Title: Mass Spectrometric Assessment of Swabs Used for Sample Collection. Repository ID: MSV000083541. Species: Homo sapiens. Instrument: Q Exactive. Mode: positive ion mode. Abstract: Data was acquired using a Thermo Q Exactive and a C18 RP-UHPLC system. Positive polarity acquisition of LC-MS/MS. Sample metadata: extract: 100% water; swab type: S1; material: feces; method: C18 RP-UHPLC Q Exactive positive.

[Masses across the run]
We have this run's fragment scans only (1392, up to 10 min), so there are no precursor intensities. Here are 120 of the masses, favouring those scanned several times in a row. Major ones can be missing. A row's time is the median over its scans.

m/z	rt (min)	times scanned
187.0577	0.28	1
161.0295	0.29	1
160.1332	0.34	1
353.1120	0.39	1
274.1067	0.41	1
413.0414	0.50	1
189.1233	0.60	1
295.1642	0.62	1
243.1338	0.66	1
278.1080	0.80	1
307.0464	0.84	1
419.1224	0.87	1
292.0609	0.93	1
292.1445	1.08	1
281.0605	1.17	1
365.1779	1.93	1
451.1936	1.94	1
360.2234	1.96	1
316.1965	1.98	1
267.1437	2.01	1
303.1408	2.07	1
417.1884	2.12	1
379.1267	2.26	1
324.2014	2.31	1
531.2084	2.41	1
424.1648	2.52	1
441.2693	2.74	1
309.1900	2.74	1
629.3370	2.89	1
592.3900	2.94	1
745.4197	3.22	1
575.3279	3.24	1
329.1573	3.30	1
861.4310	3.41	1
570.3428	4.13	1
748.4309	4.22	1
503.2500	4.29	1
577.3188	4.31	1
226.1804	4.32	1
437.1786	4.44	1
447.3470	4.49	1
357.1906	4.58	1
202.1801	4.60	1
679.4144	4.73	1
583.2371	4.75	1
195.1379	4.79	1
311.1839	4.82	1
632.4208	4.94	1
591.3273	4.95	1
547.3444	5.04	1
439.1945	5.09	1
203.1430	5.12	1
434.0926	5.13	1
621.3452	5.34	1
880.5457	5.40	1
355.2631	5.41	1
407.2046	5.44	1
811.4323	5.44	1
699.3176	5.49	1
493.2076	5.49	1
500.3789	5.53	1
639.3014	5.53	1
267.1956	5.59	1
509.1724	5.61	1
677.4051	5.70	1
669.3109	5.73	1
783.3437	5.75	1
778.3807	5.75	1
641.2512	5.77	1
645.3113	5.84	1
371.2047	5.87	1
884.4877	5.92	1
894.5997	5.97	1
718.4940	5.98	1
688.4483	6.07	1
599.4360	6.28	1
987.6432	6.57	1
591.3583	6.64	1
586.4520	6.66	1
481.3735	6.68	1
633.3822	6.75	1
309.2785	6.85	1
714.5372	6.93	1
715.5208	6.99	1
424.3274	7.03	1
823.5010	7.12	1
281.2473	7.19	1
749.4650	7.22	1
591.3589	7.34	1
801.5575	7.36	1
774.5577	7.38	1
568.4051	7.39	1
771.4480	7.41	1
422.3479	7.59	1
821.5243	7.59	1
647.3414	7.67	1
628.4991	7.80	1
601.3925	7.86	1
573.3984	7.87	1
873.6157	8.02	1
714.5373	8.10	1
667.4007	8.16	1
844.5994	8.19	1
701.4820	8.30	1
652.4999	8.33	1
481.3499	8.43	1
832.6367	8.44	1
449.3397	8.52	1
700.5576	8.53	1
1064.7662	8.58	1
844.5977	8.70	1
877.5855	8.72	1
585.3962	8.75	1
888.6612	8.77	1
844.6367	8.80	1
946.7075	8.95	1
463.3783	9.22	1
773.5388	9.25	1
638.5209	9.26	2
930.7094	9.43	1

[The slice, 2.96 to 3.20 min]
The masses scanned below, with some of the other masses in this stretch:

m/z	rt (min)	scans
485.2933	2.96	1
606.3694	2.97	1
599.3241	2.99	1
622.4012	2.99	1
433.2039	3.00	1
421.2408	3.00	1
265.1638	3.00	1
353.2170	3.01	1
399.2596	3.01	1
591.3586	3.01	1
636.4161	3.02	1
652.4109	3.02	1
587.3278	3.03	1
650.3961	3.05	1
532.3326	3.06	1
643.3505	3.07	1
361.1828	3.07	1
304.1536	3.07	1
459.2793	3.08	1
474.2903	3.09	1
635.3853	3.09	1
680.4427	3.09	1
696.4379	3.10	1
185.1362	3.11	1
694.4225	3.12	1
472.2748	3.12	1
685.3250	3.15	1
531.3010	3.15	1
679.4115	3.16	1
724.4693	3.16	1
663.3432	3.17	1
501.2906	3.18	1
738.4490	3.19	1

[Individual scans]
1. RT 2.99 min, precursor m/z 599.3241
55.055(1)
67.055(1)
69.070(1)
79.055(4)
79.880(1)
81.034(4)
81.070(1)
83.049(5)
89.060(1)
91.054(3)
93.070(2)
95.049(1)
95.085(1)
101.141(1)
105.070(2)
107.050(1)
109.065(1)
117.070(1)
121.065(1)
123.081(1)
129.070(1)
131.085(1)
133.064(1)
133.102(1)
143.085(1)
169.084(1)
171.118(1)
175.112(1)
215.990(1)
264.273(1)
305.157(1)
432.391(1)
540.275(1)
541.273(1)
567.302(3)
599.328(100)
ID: Ion C25H52NaO14+, likely [M+Na]+ of C25H52O14; structure open. This ion alone may not settle the call. (p = 0.72).
Annotated peaks:
  m/z 55.055 C4H7+
  m/z 67.055 C5H7+
  m/z 69.070 C5H9+
  m/z 79.055 C6H7+
  m/z 81.034 C5H5O+
  m/z 81.070 C6H9+
  m/z 83.049 C5H7O+
  m/z 89.060 C4H9O2+
  m/z 91.054 C7H7+
  m/z 93.070 C7H9+
  m/z 95.049 C6H7O+
  m/z 95.085 C7H11+
  m/z 105.070 C8H9+
  m/z 107.050 C7H7O+
  m/z 109.065 C7H9O+
  m/z 117.070 C9H9+
  m/z 121.065 C8H9O+
  m/z 123.081 C8H11O+
  m/z 129.070 C10H9+
  m/z 131.085 C10H11+
  m/z 133.064 C9H9O+
  m/z 143.085 C11H11+
  m/z 169.084 C7H14NaO3+
  m/z 171.118 C13H15+
  m/z 175.112 C12H15O+
  m/z 215.990 C7H4O8+•
  m/z 305.157 C12H26NaO7+
  m/z 599.328 C25H52NaO14+ (precursor)

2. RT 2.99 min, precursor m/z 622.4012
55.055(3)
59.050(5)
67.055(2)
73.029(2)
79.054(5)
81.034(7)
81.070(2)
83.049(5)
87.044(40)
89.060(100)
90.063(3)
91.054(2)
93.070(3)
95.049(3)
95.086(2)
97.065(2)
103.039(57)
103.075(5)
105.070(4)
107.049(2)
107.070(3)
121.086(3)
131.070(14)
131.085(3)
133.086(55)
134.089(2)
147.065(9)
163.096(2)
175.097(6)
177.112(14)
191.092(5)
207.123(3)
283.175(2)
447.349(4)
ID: Ion C27H60NO14+, likely [M+NH4]+ of C27H56O14; structure open. (p = 0.90).
Annotated peaks:
  m/z 59.050 C3H7O+
  m/z 79.054 C6H7+
  m/z 81.034 C5H5O+
  m/z 83.049 C5H7O+
  m/z 87.044 C4H7O2+
  m/z 89.060 C4H9O2+
  m/z 103.039 C4H7O3+
  m/z 103.075 C5H11O2+
  m/z 131.070 C6H11O3+
  m/z 147.065 C6H11O4+
  m/z 175.097 C8H15O4+
  m/z 191.092 C8H15O5+

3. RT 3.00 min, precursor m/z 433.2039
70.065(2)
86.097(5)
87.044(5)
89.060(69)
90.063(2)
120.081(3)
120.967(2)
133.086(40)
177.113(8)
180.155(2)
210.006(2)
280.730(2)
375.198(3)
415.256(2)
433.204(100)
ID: Ion C18H34NaO10+, likely [M+Na]+ of C18H34O10; structure open. This ion alone may not settle the call. (p = 0.78).
Annotated peaks:
  m/z 87.044 C4H7O2+
  m/z 89.060 C4H9O2+
  m/z 433.204 C18H34NaO10+ (precursor)

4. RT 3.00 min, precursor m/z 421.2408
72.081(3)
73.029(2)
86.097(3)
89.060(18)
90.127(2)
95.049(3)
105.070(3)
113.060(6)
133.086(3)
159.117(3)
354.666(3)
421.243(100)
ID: Low-mass fragments fit 159.117 C12H15+, 113.060 C6H9O2+, 105.070 C8H9+, 95.049 C6H7O+, 89.060 C4H9O2+, 86.097 C5H12N+, 73.029 C3H5O2+, 72.081 C4H10N+. Often a marker: 89.060 (polyethylene glycol unit), 86.097 (leucine or isoleucine immonium); isomers are possible.

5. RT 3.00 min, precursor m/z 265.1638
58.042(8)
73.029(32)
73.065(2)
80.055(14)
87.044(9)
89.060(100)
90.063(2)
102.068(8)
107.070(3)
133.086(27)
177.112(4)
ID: [M+H]+ of C12H24O6; best candidate, uncertain: 18-Crown-6, C1COCCOCCOCCOCCOCCO1. (p = 0.52).
Chance of each structure for C12H24O6 [M+H]+:
  18-Crown-6, C1COCCOCCOCCOCCOCCO1: 0.52
  something else: 0.48
Annotated peaks:
  m/z 73.029 C3H5O2+
  m/z 87.044 C4H7O2+
  m/z 89.060 C4H9O2+

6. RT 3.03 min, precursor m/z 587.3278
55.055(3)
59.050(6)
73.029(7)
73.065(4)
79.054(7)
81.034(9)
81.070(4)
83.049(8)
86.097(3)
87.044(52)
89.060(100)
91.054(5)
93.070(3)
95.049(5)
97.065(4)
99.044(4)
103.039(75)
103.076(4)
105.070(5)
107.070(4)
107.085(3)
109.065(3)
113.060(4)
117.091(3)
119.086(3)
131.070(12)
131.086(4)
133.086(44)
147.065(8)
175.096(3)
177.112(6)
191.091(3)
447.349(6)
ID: Ion C26H51O14+, likely [M+H]+ of C26H50O14; structure open. (p = 0.82).
Chance of each structure:
  CC(C)(C)OC(=O)COCCOCCOCCOCCOCCOCCOCCOCCOCCOCC(=O)O as [M+H]+: 0.18
  O=C(CO)OCCOCCOCCOCCOCCOCCOCCOCCOCCOCCOCCOCCO as [M+H-H2O]+: 0.04
  something else: 0.78
Annotated peaks:
  m/z 59.050 C3H7O+
  m/z 73.029 C3H5O2+
  m/z 79.054 C6H7+
  m/z 81.034 C5H5O+
  m/z 81.070 C6H9+
  m/z 83.049 C5H7O+
  m/z 87.044 C4H7O2+
  m/z 89.060 C4H9O2+
  m/z 91.054 C7H7+
  m/z 95.049 C6H7O+
  m/z 103.039 C4H7O3+
  m/z 103.076 C5H11O2+
  m/z 105.070 C8H9+
  m/z 107.070 C4H11O3+
  m/z 131.070 C6H11O3+
  m/z 131.086 C10H11+
  m/z 147.065 C6H11O4+

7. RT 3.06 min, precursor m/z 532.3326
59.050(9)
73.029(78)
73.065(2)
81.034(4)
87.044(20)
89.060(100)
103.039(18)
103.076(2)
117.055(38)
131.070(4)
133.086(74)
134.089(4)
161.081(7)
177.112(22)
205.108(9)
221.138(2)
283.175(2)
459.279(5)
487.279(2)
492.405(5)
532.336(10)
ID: Ion formula probably C23H50NO12+. (p = 0.59).
Chance of each structure for C23H46O12 [M+NH4]+:
  CCOC(=O)CCOCCOCCOCCOCCOCCOCCOCCOCCOCCO: 0.18
  OCCOCCOCCOCCOCCOCCOCCOCCOCCOCCOCC1CO1: 0.17
  O=CCCOCCOCCOCCOCCOCCOCCOCCOCCOCCOCCO (in silico): 0.04
  something else: 0.61
Annotated peaks:
  m/z 59.050 C3H7O+
  m/z 73.029 C3H5O2+
  m/z 81.034 C5H5O+
  m/z 87.044 C4H7O2+
  m/z 89.060 C4H9O2+
  m/z 103.039 C4H7O3+
  m/z 117.055 C5H9O3+
  m/z 131.070 C6H11O3+
  m/z 161.081 C7H13O4+
  m/z 205.108 C9H17O5+
  m/z 532.336 C23H50NO12+ (precursor)

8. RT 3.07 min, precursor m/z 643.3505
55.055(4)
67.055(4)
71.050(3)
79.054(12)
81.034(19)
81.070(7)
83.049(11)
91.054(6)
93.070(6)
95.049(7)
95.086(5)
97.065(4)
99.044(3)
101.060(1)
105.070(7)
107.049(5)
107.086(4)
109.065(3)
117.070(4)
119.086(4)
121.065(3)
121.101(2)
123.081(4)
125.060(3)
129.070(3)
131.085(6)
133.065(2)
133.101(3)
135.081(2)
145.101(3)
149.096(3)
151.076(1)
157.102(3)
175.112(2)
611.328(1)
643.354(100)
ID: Ion formula probably C27H56NaO15+. This ion alone may not settle the call. (p = 0.65).
Annotated peaks:
  m/z 55.055 C4H7+
  m/z 67.055 C5H7+
  m/z 71.050 C4H7O+
  m/z 79.054 C6H7+
  m/z 81.034 C5H5O+
  m/z 81.070 C6H9+
  m/z 83.049 C5H7O+
  m/z 91.054 C7H7+
  m/z 93.070 C7H9+
  m/z 95.049 C6H7O+
  m/z 95.086 C7H11+
  m/z 97.065 C6H9O+
  m/z 99.044 C5H7O2+
  m/z 101.060 C5H9O2+
  m/z 105.070 C8H9+
  m/z 107.049 C7H7O+
  m/z 107.086 C8H11+
  m/z 109.065 C7H9O+
  m/z 117.070 C9H9+
  m/z 119.086 C9H11+
  m/z 121.065 C8H9O+
  m/z 121.101 C9H13+
  m/z 123.081 C8H11O+
  m/z 125.060 C7H9O2+
  m/z 129.070 C10H9+
  m/z 131.085 C10H11+
  m/z 133.065 C9H9O+
  m/z 135.081 C9H11O+
  m/z 145.101 C11H13+
  m/z 149.096 C10H13O+
  m/z 151.076 C9H11O2+
  m/z 157.102 C12H13+
  m/z 175.112 C12H15O+
  m/z 611.328 C26H52NaO14+
  m/z 643.354 C27H56NaO15+ (precursor)

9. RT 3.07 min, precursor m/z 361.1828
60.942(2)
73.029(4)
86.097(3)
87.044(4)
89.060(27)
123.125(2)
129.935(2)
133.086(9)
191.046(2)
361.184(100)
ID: Candidate ion formulas, none certain: C15H30NaO8+, score 0.56. Top candidate: [M+Na]+ of C15H30O8. Under C15H30NaO8+: assigned ions: 89.060 C4H9O2+, 87.044 C4H7O2+, 73.029 C3H5O2+.

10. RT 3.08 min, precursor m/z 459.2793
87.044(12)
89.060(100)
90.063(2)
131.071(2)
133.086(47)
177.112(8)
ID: [M+H]+ of C20H42O11; best candidate, uncertain: decaethylene glycol, OCCOCCOCCOCCOCCOCCOCCOCCOCCOCCO. (p = 0.58).
Chance of each structure for C20H42O11 [M+H]+:
  decaethylene glycol, OCCOCCOCCOCCOCCOCCOCCOCCOCCOCCO: 0.58
  something else: 0.42
Annotated peaks:
  m/z 87.044 C4H7O2+
  m/z 89.060 C4H9O2+

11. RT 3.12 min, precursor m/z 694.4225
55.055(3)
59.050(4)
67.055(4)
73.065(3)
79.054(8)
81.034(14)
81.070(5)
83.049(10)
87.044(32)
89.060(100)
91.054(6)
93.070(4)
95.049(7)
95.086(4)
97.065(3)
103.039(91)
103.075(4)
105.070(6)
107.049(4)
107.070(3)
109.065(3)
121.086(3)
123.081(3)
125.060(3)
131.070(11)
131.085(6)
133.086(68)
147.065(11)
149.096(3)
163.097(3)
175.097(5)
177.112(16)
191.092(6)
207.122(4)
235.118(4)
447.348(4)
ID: Ion formula probably C30H64NO16+. (p = 0.60).
Annotated peaks:
  m/z 67.055 C5H7+
  m/z 79.054 C6H7+
  m/z 81.034 C5H5O+
  m/z 81.070 C6H9+
  m/z 83.049 C5H7O+
  m/z 87.044 C4H7O2+
  m/z 89.060 C4H9O2+
  m/z 91.054 C7H7+
  m/z 93.070 C7H9+
  m/z 95.049 C6H7O+
  m/z 103.039 C4H7O3+
  m/z 105.070 C8H9+
  m/z 107.049 C7H7O+
  m/z 131.070 C6H11O3+
  m/z 131.085 C10H11+
  m/z 147.065 C6H11O4+
  m/z 175.097 C8H15O4+
  m/z 191.092 C8H15O5+

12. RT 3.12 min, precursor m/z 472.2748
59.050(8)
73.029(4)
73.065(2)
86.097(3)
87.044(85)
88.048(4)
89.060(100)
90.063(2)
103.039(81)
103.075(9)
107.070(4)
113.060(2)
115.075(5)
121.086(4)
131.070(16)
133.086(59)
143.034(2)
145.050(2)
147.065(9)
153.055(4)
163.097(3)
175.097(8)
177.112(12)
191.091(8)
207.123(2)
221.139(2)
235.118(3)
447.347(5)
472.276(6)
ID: Ion C20H42NO11+, likely [M+NH4]+ of C20H38O11; structure open. (p = 0.85).
Chance of each structure for C20H38O11 [M+NH4]+:
  O=C1COCCOCCOCCOCCOCCOCCOCCOCCOCCO1 (in silico): 0.15
  C=COCCOCCOCCOCCOCCOCCOCCOCCOCC(=O)O: 0.03
  something else: 0.82
Annotated peaks:
  m/z 59.050 C3H7O+
  m/z 73.029 C3H5O2+
  m/z 87.044 C4H7O2+
  m/z 89.060 C4H9O2+
  m/z 103.039 C4H7O3+
  m/z 103.075 C5H11O2+
  m/z 115.075 C6H11O2+
  m/z 131.070 C6H11O3+
  m/z 147.065 C6H11O4+
  m/z 153.055 C8H9O3+
  m/z 175.097 C8H15O4+
  m/z 191.091 C8H15O5+
  m/z 472.276 C20H42NO11+ (precursor)

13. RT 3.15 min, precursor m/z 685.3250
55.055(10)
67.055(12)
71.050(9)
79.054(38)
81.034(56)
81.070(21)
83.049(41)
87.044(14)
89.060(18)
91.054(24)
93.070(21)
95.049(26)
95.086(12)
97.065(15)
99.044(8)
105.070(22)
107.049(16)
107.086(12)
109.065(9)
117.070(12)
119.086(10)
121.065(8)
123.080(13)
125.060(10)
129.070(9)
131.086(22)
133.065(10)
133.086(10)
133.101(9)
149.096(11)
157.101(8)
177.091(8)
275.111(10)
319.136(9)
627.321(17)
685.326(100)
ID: Low-mass fragments fit 157.101 C12H13+, 149.096 C10H13O+, 131.086 C10H11+, 129.070 C10H9+, 125.060 C7H9O2+, 123.080 C8H11O+, 121.065 C8H9O+, 119.086 C9H11+, 117.070 C9H9+, 109.065 C7H9O+, 107.086 C8H11+, 107.049 C7H7O+, 105.070 C8H9+, 99.044 C5H7O2+, 97.065 C6H9O+, 95.086 C7H11+, 95.049 C6H7O+, 93.070 C7H9+, 91.054 C7H7+, 89.060 C4H9O2+, 87.044 C4H7O2+, 83.049 C5H7O+, 81.070 C6H9+, 81.034 C5H5O+, 79.054 C6H7+, 71.050 C4H7O+, 67.055 C5H7+, 55.055 C4H7+. Often a marker: 91.054 (benzyl or tropylium), 89.060 (polyethylene glycol unit); isomers are possible. Candidate ion formulas, none certain: C30H53O17+, score 0.42; C34H53O12S+, score 0.29.

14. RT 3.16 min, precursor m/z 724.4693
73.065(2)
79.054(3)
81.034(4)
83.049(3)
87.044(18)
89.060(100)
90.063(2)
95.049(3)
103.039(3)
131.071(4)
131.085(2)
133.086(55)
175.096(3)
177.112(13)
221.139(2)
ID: Ion formula probably C32H70NO16+. (p = 0.51).
Chance of each structure for C32H66O16 [M+NH4]+:
  OCCOCCOCCOCCOCCOCCOCCOCCCCOCCOCCOCCOCCOCCOCCOCCO (in silico): 0.08
  CCOCCOCCOCCOCCOCCOCCOCCOCCOCCOCCOCCOCCOCCOCCOCCO: 0.07
  something else: 0.85
Annotated peaks:
  m/z 81.034 C5H5O+
  m/z 87.044 C4H7O2+
  m/z 89.060 C4H9O2+
  m/z 131.071 C6H11O3+

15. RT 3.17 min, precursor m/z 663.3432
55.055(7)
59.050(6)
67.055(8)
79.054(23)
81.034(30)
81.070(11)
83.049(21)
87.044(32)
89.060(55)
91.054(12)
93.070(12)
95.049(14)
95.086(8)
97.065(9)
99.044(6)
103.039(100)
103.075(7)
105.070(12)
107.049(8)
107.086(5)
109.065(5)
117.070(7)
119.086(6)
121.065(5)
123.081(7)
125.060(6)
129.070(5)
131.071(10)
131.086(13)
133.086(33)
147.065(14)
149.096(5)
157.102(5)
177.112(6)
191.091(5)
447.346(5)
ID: Candidate ion formulas, none certain: C28H55O17+, score 0.66. Top candidate: [M+H]+ of C28H54O17. Under C28H55O17+: fragments: 191.091 C8H15O5+, 157.102 C12H13+, 149.096 C10H13O+, 147.065 C6H11O4+, 131.086 C10H11+, 131.071 C6H11O3+, 129.070 C10H9+, 125.060 C7H9O2+, 123.081 C8H11O+, 121.065 C8H9O+, 119.086 C9H11+, 117.070 C9H9+, 109.065 C7H9O+, 107.086 C8H11+, 107.049 C7H7O+, 105.070 C8H9+, 103.075 C5H11O2+, 103.039 C4H7O3+, 99.044 C5H7O2+, 97.065 C6H9O+, 95.086 C7H11+, 95.049 C6H7O+, 93.070 C7H9+, 91.054 C7H7+, 89.060 C4H9O2+, 87.044 C4H7O2+, 83.049 C5H7O+, 81.070 C6H9+, 81.034 C5H5O+, 79.054 C6H7+, 67.055 C5H7+, 59.050 C3H7O+, 55.055 C4H7+.

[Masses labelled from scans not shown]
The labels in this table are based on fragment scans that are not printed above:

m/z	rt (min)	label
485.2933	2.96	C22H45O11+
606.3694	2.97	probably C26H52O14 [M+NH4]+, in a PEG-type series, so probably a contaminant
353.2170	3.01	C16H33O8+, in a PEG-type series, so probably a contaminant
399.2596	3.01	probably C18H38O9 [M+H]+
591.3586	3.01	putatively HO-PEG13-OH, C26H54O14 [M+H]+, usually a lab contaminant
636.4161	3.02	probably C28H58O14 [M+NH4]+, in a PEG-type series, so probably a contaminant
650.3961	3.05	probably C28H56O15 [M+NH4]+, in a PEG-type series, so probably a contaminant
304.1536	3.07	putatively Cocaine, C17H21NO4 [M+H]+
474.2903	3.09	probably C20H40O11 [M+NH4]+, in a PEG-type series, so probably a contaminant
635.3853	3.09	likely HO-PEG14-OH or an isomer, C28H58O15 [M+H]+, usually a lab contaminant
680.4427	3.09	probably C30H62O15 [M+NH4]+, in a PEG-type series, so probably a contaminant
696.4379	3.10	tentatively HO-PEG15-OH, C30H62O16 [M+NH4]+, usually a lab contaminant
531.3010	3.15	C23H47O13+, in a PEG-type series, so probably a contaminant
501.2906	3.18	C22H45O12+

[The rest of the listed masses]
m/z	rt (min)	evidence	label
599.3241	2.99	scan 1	probably C25H52O14 [M+Na]+
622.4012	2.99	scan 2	probably C27H56O14 [M+NH4]+
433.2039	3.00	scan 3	probably C18H34O10 [M+Na]+
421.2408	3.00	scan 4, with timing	probably [M+Na]+ of the molecule that gives 399.2596 (C18H38O9)
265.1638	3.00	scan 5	tentatively 18-Crown-6, C12H24O6 [M+H]+, usually a lab contaminant
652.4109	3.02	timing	probably [M+NH4]+ of the molecule that gives 635.3853 (likely HO-PEG14-OH or an isomer), usually a lab contaminant
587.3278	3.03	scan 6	probably C26H50O14 [M+H]+, in a PEG-type series, so probably a contaminant
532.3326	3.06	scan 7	tentatively C23H50NO12+, in a PEG-type series, so probably a contaminant
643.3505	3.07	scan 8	tentatively C27H56NaO15+
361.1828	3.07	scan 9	unassigned
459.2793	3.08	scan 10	tentatively decaethylene glycol, C20H42O11 [M+H]+, usually a lab contaminant
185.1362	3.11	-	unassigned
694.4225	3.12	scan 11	tentatively C30H64NO16+, in a PEG-type series, so probably a contaminant
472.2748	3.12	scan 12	probably C20H38O11 [M+NH4]+
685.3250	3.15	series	probably a PEG-type polymer or detergent, one of a series 44.026 Da apart in neutral mass
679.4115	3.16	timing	probably [M+H]+ of the molecule that gives 696.4379 (tentatively HO-PEG15-OH), usually a lab contaminant
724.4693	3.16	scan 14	tentatively C32H70NO16+, in a PEG-type series, so probably a contaminant
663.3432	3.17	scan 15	unassigned
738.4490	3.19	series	probably a PEG-type polymer or detergent, one of a series 44.026 Da apart in neutral mass

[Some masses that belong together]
- At 3.01 min, 2 masses probably come from one molecule, C18H38O9: 399.2596 [M+H]+ and 421.2408 [M+Na]+.
- At 3.09 min, 2 masses probably come from one molecule, likely HO-PEG14-OH or an isomer (C28H58O15), usually a lab contaminant: 635.3853 [M+H]+ and 652.4109 [M+NH4]+.
- At 3.10 min, 2 masses probably come from one molecule, tentatively HO-PEG15-OH (C30H62O16), usually a lab contaminant: 696.4379 [M+NH4]+ and 679.4115 [M+H]+.